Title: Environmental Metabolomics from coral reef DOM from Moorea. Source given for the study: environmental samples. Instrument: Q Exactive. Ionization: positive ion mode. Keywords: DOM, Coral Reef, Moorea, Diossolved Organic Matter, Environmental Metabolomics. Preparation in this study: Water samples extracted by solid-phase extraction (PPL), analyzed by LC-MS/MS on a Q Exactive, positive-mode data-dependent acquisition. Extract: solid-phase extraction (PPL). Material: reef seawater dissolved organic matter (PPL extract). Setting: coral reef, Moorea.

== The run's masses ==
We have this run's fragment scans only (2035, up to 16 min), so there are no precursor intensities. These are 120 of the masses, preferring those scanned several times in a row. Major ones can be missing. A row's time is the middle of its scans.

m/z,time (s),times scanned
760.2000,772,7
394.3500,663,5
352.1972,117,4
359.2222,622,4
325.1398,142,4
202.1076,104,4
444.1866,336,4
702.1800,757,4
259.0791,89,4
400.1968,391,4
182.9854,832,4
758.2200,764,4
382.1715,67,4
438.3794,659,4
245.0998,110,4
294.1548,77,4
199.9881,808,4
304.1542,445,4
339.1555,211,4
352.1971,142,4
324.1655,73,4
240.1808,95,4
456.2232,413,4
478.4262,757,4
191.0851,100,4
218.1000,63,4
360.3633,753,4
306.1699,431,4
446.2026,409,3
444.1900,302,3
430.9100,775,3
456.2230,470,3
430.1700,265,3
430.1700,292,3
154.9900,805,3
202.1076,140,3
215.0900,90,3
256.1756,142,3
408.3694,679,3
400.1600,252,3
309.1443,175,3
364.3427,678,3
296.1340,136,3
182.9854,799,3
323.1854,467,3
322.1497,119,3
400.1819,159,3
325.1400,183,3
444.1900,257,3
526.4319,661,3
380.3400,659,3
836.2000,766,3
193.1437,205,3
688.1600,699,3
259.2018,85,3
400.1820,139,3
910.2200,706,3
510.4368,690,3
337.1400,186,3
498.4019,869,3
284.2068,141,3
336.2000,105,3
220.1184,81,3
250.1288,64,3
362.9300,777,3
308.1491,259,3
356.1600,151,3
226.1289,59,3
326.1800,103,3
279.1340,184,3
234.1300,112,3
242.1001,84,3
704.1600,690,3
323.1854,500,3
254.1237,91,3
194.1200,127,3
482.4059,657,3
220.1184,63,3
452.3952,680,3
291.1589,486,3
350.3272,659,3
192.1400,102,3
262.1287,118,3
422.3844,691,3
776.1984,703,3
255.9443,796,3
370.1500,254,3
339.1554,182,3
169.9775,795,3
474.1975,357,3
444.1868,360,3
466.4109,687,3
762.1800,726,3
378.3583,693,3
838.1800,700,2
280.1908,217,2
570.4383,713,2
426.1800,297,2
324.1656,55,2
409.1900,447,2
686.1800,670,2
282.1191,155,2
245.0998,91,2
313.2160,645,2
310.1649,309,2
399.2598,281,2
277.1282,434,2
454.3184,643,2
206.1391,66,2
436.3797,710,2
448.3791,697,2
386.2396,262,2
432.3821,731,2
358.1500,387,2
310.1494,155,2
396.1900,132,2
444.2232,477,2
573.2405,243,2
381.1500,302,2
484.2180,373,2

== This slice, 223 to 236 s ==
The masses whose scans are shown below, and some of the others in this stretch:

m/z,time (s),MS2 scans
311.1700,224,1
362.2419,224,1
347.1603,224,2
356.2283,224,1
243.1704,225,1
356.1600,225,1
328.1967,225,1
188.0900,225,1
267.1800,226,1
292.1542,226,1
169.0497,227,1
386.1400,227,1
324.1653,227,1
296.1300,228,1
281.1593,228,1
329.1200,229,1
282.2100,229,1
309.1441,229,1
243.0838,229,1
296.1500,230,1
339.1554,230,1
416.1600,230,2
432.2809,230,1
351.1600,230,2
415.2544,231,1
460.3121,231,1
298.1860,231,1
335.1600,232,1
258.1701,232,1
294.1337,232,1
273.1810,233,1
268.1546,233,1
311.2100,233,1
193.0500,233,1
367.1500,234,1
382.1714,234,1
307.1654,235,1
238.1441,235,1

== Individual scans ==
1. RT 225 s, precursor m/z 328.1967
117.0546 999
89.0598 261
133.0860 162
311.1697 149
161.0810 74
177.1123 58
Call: Likely COC(=O)COCCOCCOCCOCCOCCO (C13H26O8, [M+NH4]+). Likely class: Carboxylic acids and derivatives.
Peak assignments:
  311.1697 C13H27O8+ (NH3 lost)
  177.1123 C8H17O4+ (C5H13NO4 lost)
  161.0810 C7H13O4+
  133.0860 C6H13O3+ (C7H17NO5 lost)
  117.0546 C5H9O3+
  89.0598 C4H9O2+
Chance of each structure for C13H26O8 [M+NH4]+:
  COC(=O)COCCOCCOCCOCCOCCO, p=0.73
  other, p=0.27

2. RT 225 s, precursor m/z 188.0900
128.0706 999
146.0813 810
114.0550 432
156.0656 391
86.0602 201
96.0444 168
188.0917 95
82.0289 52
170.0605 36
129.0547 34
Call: Ion C8H14NO4+, likely [M+H]+ of C8H13NO4; structure open.
Peak assignments:
  188.0917 C8H14NO4+ precursor
  156.0656 C7H10NO3+ (CH4O lost)
  146.0813 C6H12NO3+ (C2H2O lost)
  128.0706 C6H10NO2+ (C2H4O2 lost)
  114.0550 C5H8NO2+ (C3H6O2 lost)
  96.0444 C5H6NO+ (C3H8O3 lost)
  86.0602 C4H8NO+ (C4H6O3 lost)
  82.0289 C4H4NO+ (C4H10O3 lost)

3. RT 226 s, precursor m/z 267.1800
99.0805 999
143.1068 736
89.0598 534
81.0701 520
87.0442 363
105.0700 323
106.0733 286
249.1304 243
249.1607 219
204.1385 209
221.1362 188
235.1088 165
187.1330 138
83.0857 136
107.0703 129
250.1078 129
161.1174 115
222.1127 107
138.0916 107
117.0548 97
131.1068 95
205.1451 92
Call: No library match. Ranked ion formulas (unconfirmed): C12H27O6+ 0.08. Low-mass fragments fit 161.1174 C8H17O3+, 138.0916 C8H12NO+, 131.1068 C7H15O2+, 107.0703 C4H11O3+, 89.0598 C4H9O2+.

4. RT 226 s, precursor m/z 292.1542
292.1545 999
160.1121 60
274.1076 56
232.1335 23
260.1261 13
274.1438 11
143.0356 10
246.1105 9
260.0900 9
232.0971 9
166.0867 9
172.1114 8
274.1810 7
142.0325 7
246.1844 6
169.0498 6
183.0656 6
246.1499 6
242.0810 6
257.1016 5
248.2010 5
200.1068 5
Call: Ion formula probably C16H22NO4+. A better scan would help confirm this.
Peak assignments:
  292.1545 C16H22NO4+ precursor
  274.1438 C16H20NO3+ (H2O lost)
  246.1499 C15H20NO2+ (CH2O2 lost)
  232.1335 C14H18NO2+ (C2H4O2 lost)
  232.0971 C13H14NO3+ (C3H8O lost)
  200.1068 C13H14NO+ (C3H8O3 lost)
  183.0656 C9H11O4+ (C7H11N lost)
  172.1114 C12H14N+ (C4H8O4 lost)
  169.0498 C8H9O4+ (C8H13N lost)
  166.0867 C9H12NO2+ (C7H10O2 lost)
  160.1121 C11H14N+ (C5H8O4 lost)

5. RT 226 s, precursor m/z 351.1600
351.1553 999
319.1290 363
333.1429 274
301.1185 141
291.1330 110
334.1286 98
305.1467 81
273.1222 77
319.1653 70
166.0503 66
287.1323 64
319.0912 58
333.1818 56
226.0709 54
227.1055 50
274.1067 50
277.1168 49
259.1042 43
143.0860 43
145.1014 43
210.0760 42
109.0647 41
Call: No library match. No confident formula. Low-mass fragments fit 145.1014 C11H13+, 143.0860 C11H11+, 109.0647 C7H9O+.

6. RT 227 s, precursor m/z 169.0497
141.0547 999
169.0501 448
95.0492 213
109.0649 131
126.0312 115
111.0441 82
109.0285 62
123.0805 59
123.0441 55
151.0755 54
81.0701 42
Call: Composition C8H9O4+; not identified further. Likely class: Organooxygen compounds.
Peak assignments:
  169.0501 C8H9O4+ precursor
  141.0547 C7H9O3+ (CO lost)
  126.0312 C6H6O3+•
  123.0441 C7H7O2+ (CH2O2 lost)
  111.0441 C6H7O2+ (C2H2O2 lost)
  109.0285 C6H5O2+ (C2H4O2 lost)
  95.0492 C6H7O+ (C2H2O3 lost)
  81.0701 C6H9+ (C2O4 lost)

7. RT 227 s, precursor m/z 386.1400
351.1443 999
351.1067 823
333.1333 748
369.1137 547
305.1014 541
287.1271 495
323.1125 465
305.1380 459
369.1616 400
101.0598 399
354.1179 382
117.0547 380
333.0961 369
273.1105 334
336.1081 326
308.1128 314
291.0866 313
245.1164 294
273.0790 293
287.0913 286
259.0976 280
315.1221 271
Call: Likely metal adduct ion. A better scan would help confirm this.

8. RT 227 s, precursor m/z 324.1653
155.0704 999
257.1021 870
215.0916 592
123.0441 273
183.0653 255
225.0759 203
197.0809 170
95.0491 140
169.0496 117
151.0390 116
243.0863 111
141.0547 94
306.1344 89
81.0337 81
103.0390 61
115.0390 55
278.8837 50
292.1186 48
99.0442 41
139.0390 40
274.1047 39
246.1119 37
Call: Ion C13H26NO8+, likely [M+NH4]+ of C13H22O8; structure open.
Peak assignments:
  257.1021 C12H17O6+
  243.0863 C11H15O6+
  225.0759 C11H13O5+
  215.0916 C10H15O5+
  197.0809 C10H13O4+
  169.0496 C8H9O4+
  155.0704 C8H11O3+
  151.0390 C8H7O3+
  141.0547 C7H9O3+
  139.0390 C7H7O3+
  123.0441 C7H7O2+
  115.0390 C5H7O3+
  103.0390 C4H7O3+
  99.0442 C5H7O2+
  95.0491 C6H7O+
  81.0337 C5H5O+

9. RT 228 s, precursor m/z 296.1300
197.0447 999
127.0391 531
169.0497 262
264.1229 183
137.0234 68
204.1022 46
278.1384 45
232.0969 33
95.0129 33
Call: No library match. No confident formula. Low-mass fragments fit 127.0391 C6H7O3+.

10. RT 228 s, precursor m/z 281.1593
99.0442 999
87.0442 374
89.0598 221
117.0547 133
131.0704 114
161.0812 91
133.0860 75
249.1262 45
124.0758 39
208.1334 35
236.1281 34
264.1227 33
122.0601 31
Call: Ion C12H25O7+, likely [M+H]+ of C12H24O7; structure open.
Peak assignments:
  161.0812 C7H13O4+ (C5H12O3 lost)
  133.0860 C6H13O3+ (C6H12O4 lost)
  131.0704 C6H11O3+ (C6H14O4 lost)
  117.0547 C5H9O3+ (C7H16O4 lost)
  99.0442 C5H7O2+
  89.0598 C4H9O2+ (C8H16O5 lost)
  87.0442 C4H7O2+ (C8H18O5 lost)

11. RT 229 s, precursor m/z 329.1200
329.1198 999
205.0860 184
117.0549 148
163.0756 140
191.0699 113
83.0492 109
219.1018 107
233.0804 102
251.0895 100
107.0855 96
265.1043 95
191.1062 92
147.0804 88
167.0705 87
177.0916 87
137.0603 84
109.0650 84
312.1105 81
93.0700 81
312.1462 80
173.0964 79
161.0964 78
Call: Elutes with scan 8, and together they fit one molecule, C13H22O8, as [M+NH4]+ there and [M+Na]+ here. So this ion is probably C13H22NaO8+.
Peak assignments:
  329.1198 C13H22NaO8+ precursor
  265.1043 C12H18NaO5+ (CH2O2 + H2O lost)
  251.0895 C11H16NaO5+ (C2H6O3 lost)
  233.0804 C13H13O4+
  205.0860 C12H13O3+
  191.1062 C12H15O2+
  191.0699 C11H11O3+
  177.0916 C11H13O2+
  173.0964 C12H13O+
  167.0705 C9H11O3+
  163.0756 C10H11O2+
  161.0964 C11H13O+
  147.0804 C10H11O+
  137.0603 C8H9O2+
  117.0549 C5H9O3+
  109.0650 C7H9O+
  107.0855 C8H11+
  93.0700 C7H9+
  83.0492 C5H7O+

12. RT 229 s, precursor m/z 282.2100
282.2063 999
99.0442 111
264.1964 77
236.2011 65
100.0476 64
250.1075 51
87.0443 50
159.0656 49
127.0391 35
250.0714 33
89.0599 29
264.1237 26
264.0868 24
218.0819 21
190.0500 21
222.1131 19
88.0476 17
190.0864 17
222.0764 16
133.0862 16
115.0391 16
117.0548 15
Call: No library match. No confident formula.

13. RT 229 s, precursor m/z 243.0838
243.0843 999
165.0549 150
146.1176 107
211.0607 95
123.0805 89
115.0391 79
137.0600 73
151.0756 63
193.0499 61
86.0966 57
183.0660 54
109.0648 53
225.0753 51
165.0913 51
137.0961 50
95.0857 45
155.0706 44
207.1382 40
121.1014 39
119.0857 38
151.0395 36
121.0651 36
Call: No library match. No confident formula. Low-mass fragments fit 119.0857 C9H11+, 115.0391 C5H7O3+.

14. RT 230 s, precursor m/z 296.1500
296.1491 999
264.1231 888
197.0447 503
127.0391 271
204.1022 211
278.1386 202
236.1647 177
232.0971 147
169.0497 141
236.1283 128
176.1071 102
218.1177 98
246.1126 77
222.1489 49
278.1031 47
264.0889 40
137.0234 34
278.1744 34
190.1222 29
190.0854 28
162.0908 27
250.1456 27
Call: Composition C15H22NO5+; not identified further.
Peak assignments:
  296.1491 C15H22NO5+ precursor
  278.1386 C15H20NO4+ (H2O lost)
  264.1231 C14H18NO4+ (CH4O lost)
  246.1126 C14H16NO3+
  236.1283 C13H18NO3+ (C2H4O2 lost)
  232.0971 C13H14NO3+
  222.1489 C13H20NO2+ (C2H2O3 lost)
  218.1177 C13H16NO2+ (C2H6O3 lost)
  204.1022 C12H14NO2+ (C3H8O3 lost)
  197.0447 C9H9O5+ (C6H13N lost)
  176.1071 C11H14NO+ (C4H8O4 lost)
  169.0497 C8H9O4+ (C7H13NO lost)
  127.0391 C6H7O3+ (C9H15NO2 lost)

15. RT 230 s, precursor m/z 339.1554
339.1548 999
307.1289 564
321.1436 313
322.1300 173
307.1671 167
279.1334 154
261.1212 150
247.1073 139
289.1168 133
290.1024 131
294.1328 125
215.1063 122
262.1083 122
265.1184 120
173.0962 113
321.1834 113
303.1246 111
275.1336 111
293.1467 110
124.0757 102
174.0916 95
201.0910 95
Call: Ion formula probably C16H23N2O6+.
Peak assignments:
  339.1548 C16H23N2O6+ precursor
  322.1300 C16H20NO6+ (NH3 lost)
  307.1289 C15H19N2O5+ (CH4O lost)
  294.1328 C15H20NO5+ (CH3NO lost)
  290.1024 C15H16NO5+
  279.1334 C14H19N2O4+ (C2H4O2 lost)
  265.1184 C13H17N2O4+ (C3H6O2 lost)
  262.1083 C14H16NO4+ (C2H7NO2 lost)
  247.1073 C13H15N2O3+ (C3H8O3 lost)
  215.1063 C14H15O2+ (C2H8N2O4 lost)
  201.0910 C13H13O2+ (C3H10N2O4 lost)
  174.0916 C11H12NO+ (C5H11NO5 lost)
  173.0962 C12H13O+ (C4H10N2O5 lost)
  124.0757 C7H10NO+
Chance of each structure for C16H22N2O6 [M+H]+:
  Pyriferine b, C=C1CCC(OC)C(=O)C1=C(O)C1(C)NC(=O)CCC(N)C(=O)O1, p=0.39
  other, p=0.61

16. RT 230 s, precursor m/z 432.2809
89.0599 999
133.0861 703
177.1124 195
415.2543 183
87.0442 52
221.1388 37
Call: Likely Nonaethylene glycol, OCCOCCOCCOCCOCCOCCOCCOCCOCCO (C18H38O10, [M+NH4]+). Likely class: Organooxygen compounds.
Peak assignments:
  415.2543 C18H39O10+ (NH3 lost)
  177.1124 C8H17O4+
  133.0861 C6H13O3+
  89.0599 C4H9O2+
  87.0442 C4H7O2+
Chance of each structure for C18H38O10 [M+NH4]+:
  Nonaethylene glycol, OCCOCCOCCOCCOCCOCCOCCOCCOCCO, p=0.88
  other, p=0.12

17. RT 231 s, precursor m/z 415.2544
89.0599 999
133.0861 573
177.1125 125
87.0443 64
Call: Elutes with scan 16, and together they fit one molecule, C18H38O10, as [M+NH4]+ there and [M+H]+ here. [M+H]+ of C18H38O10. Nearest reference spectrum Nonaethylene glycol, OCCOCCOCCOCCOCCOCCOCCOCCOCCO; the fit is partial, so an isomer is as likely. (Organic oxygen compounds > Organooxygen compounds).
Peak assignments:
  177.1125 C8H17O4+
  133.0861 C6H13O3+
  89.0599 C4H9O2+
  87.0443 C4H7O2+

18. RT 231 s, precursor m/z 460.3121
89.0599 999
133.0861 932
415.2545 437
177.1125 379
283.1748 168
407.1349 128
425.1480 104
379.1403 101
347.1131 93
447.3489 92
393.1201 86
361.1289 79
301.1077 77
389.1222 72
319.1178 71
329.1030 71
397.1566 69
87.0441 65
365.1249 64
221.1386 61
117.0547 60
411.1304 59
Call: Ion C20H46NO10+, likely [M+NH4]+ of C20H42O10; structure open. Likely class: Organooxygen compounds.
Peak assignments:
  415.2545 C18H39O10+ (C2H7N lost)
  283.1748 C12H27O7+ (C8H19NO3 lost)
  221.1386 C10H21O5+
  177.1125 C8H17O4+
  133.0861 C6H13O3+
  117.0547 C5H9O3+
  89.0599 C4H9O2+
  87.0441 C4H7O2+

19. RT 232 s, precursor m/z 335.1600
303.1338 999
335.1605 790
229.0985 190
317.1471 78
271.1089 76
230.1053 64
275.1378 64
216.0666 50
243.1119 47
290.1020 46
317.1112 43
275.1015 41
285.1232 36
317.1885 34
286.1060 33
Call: Composition C17H23N2O5+; not identified further.
Peak assignments:
  335.1605 C17H23N2O5+ precursor
  303.1338 C16H19N2O4+ (CH4O lost)
  290.1020 C15H16NO5+ (C2H7N lost)
  271.1089 C15H15N2O3+
  216.0666 C12H10NO3+ (C5H13NO2 lost)

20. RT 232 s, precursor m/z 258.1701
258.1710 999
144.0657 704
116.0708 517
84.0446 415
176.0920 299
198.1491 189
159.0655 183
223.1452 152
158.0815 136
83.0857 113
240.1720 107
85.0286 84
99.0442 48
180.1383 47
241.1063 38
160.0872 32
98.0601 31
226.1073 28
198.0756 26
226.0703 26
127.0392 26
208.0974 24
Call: Ion C13H24NO4+, likely [M+H]+ of C13H23NO4; structure open. Likely class: Carboxylic acids and derivatives.
Peak assignments:
  258.1710 C13H24NO4+ precursor
  198.1491 C11H20NO2+ (C2H4O2 lost)
  180.1383 C11H18NO+ (C2H6O3 lost)
  176.0920 C7H14NO4+ (C6H10 lost)
  159.0655 C7H11O4+ (C6H13N lost)
  158.0815 C7H12NO3+ (C6H12O lost)
  144.0657 C6H10NO3+ (C7H14O lost)
  116.0708 C5H10NO2+ (C8H14O2 lost)
  99.0442 C5H7O2+ (C8H17NO2 lost)
  98.0601 C5H8NO+ (C8H16O3 lost)
  85.0286 C4H5O2+ (C9H19NO2 lost)
  84.0446 C4H6NO+ (C9H18O3 lost)
  83.0857 C6H11+ (C7H13NO4 lost)
Chance of each structure for C13H23NO4 [M+H]+:
  COC(=O)CCC(NC1CCCCC1)C(=O)OC (in silico), p=0.19
  other, p=0.81

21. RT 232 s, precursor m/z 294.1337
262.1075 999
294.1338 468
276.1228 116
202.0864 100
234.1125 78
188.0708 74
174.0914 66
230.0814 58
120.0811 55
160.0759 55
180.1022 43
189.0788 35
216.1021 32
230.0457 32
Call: Composition C15H20NO5+; not identified further.
Peak assignments:
  294.1338 C15H20NO5+ precursor
  276.1228 C15H18NO4+ (H2O lost)
  262.1075 C14H16NO4+ (CH4O lost)
  234.1125 C13H16NO3+ (C2H4O2 lost)
  230.0814 C13H12NO3+
  202.0864 C12H12NO2+ (C3H8O3 lost)
  188.0708 C11H10NO2+ (C4H10O3 lost)
  180.1022 C10H14NO2+ (C5H6O3 lost)
  174.0914 C11H12NO+ (C4H8O4 lost)
  160.0759 C10H10NO+ (C5H10O4 lost)
  120.0811 C8H10N+ (C7H10O5 lost)

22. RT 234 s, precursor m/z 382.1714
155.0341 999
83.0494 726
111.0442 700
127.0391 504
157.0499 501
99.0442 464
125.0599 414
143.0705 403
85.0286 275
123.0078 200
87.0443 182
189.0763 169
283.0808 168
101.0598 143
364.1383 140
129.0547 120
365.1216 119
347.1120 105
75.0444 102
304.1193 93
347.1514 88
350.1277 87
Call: Ion C15H28NO10+, likely [M+NH4]+ of C15H24O10; structure open.
Peak assignments:
  283.0808 C13H15O7+
  189.0763 C8H13O5+ (C7H15NO5 lost)
  157.0499 C7H9O4+
  155.0341 C7H7O4+
  143.0705 C7H11O3+
  129.0547 C6H9O3+
  127.0391 C6H7O3+
  125.0599 C7H9O2+
  111.0442 C6H7O2+
  101.0598 C5H9O2+
  99.0442 C5H7O2+
  87.0443 C4H7O2+
  85.0286 C4H5O2+
  83.0494 C5H7O+
  75.0444 C3H7O2+

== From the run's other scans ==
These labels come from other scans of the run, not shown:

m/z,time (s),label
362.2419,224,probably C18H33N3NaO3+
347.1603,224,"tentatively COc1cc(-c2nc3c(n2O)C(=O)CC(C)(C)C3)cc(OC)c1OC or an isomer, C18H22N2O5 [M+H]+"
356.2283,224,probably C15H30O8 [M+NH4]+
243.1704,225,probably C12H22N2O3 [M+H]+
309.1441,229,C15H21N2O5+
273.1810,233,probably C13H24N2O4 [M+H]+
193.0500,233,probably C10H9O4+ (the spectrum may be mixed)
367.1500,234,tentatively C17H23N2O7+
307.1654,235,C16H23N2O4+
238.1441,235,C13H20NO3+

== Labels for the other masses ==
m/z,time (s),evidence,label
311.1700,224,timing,"probably [M+H]+ of the molecule that gives 328.1967 (likely COC(=O)COCCOCCOCCOCCOCCO), usually a lab contaminant"
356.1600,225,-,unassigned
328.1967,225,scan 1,"likely COC(=O)COCCOCCOCCOCCOCCO, C13H26O8 [M+NH4]+, usually a lab contaminant"
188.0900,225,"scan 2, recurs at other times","probably C8H13NO4 [M+H]+ (perhaps background, or a peak's tail)"
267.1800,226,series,"probably an ethoxylated polymer, one of a series 44.026 Da apart in neutral mass"
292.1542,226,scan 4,tentatively C16H22NO4+
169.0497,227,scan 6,C8H9O4+
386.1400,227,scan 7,probably a metal adduct ion
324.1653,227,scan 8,probably C13H22O8 [M+NH4]+
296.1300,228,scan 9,unassigned
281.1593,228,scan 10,probably C12H24O7 [M+H]+
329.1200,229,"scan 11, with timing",probably [M+Na]+ of the molecule that gives 324.1653 (C13H22O8)
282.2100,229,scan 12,unassigned
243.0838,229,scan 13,unassigned
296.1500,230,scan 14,C15H22NO5+
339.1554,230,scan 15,tentatively C16H23N2O6+
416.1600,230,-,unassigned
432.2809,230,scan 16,"likely Nonaethylene glycol, C18H38O10 [M+NH4]+, usually a lab contaminant"
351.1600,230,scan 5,unassigned
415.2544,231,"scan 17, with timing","probably [M+H]+ of the molecule that gives 432.2809 (likely Nonaethylene glycol), usually a lab contaminant"
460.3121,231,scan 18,"probably C20H42O10 [M+NH4]+, in a PEG-type series, so probably a contaminant"
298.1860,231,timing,probably [M+NH4]+ of the molecule that gives 281.1593 (C12H24O7)
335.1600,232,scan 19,C17H23N2O5+
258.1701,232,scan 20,probably C13H23NO4 [M+H]+
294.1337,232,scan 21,C15H20NO5+
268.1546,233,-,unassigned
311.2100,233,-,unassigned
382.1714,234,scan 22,probably C15H24O10 [M+NH4]+

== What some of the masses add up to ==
- At 225 s, 2 masses probably come from one molecule, likely COC(=O)COCCOCCOCCOCCOCCO (C13H26O8), usually a lab contaminant: 328.1967 [M+NH4]+ and 311.1700 [M+H]+.
- At 227 s, 2 masses probably come from one molecule, C13H22O8: 324.1653 [M+NH4]+ and 329.1200 [M+Na]+.
- At 228 s, 2 masses probably come from one molecule, C12H24O7: 281.1593 [M+H]+ and 298.1860 [M+NH4]+.
- At 230 s, 2 masses probably come from one molecule, likely Nonaethylene glycol (C18H38O10), usually a lab contaminant: 432.2809 [M+NH4]+ and 415.2544 [M+H]+.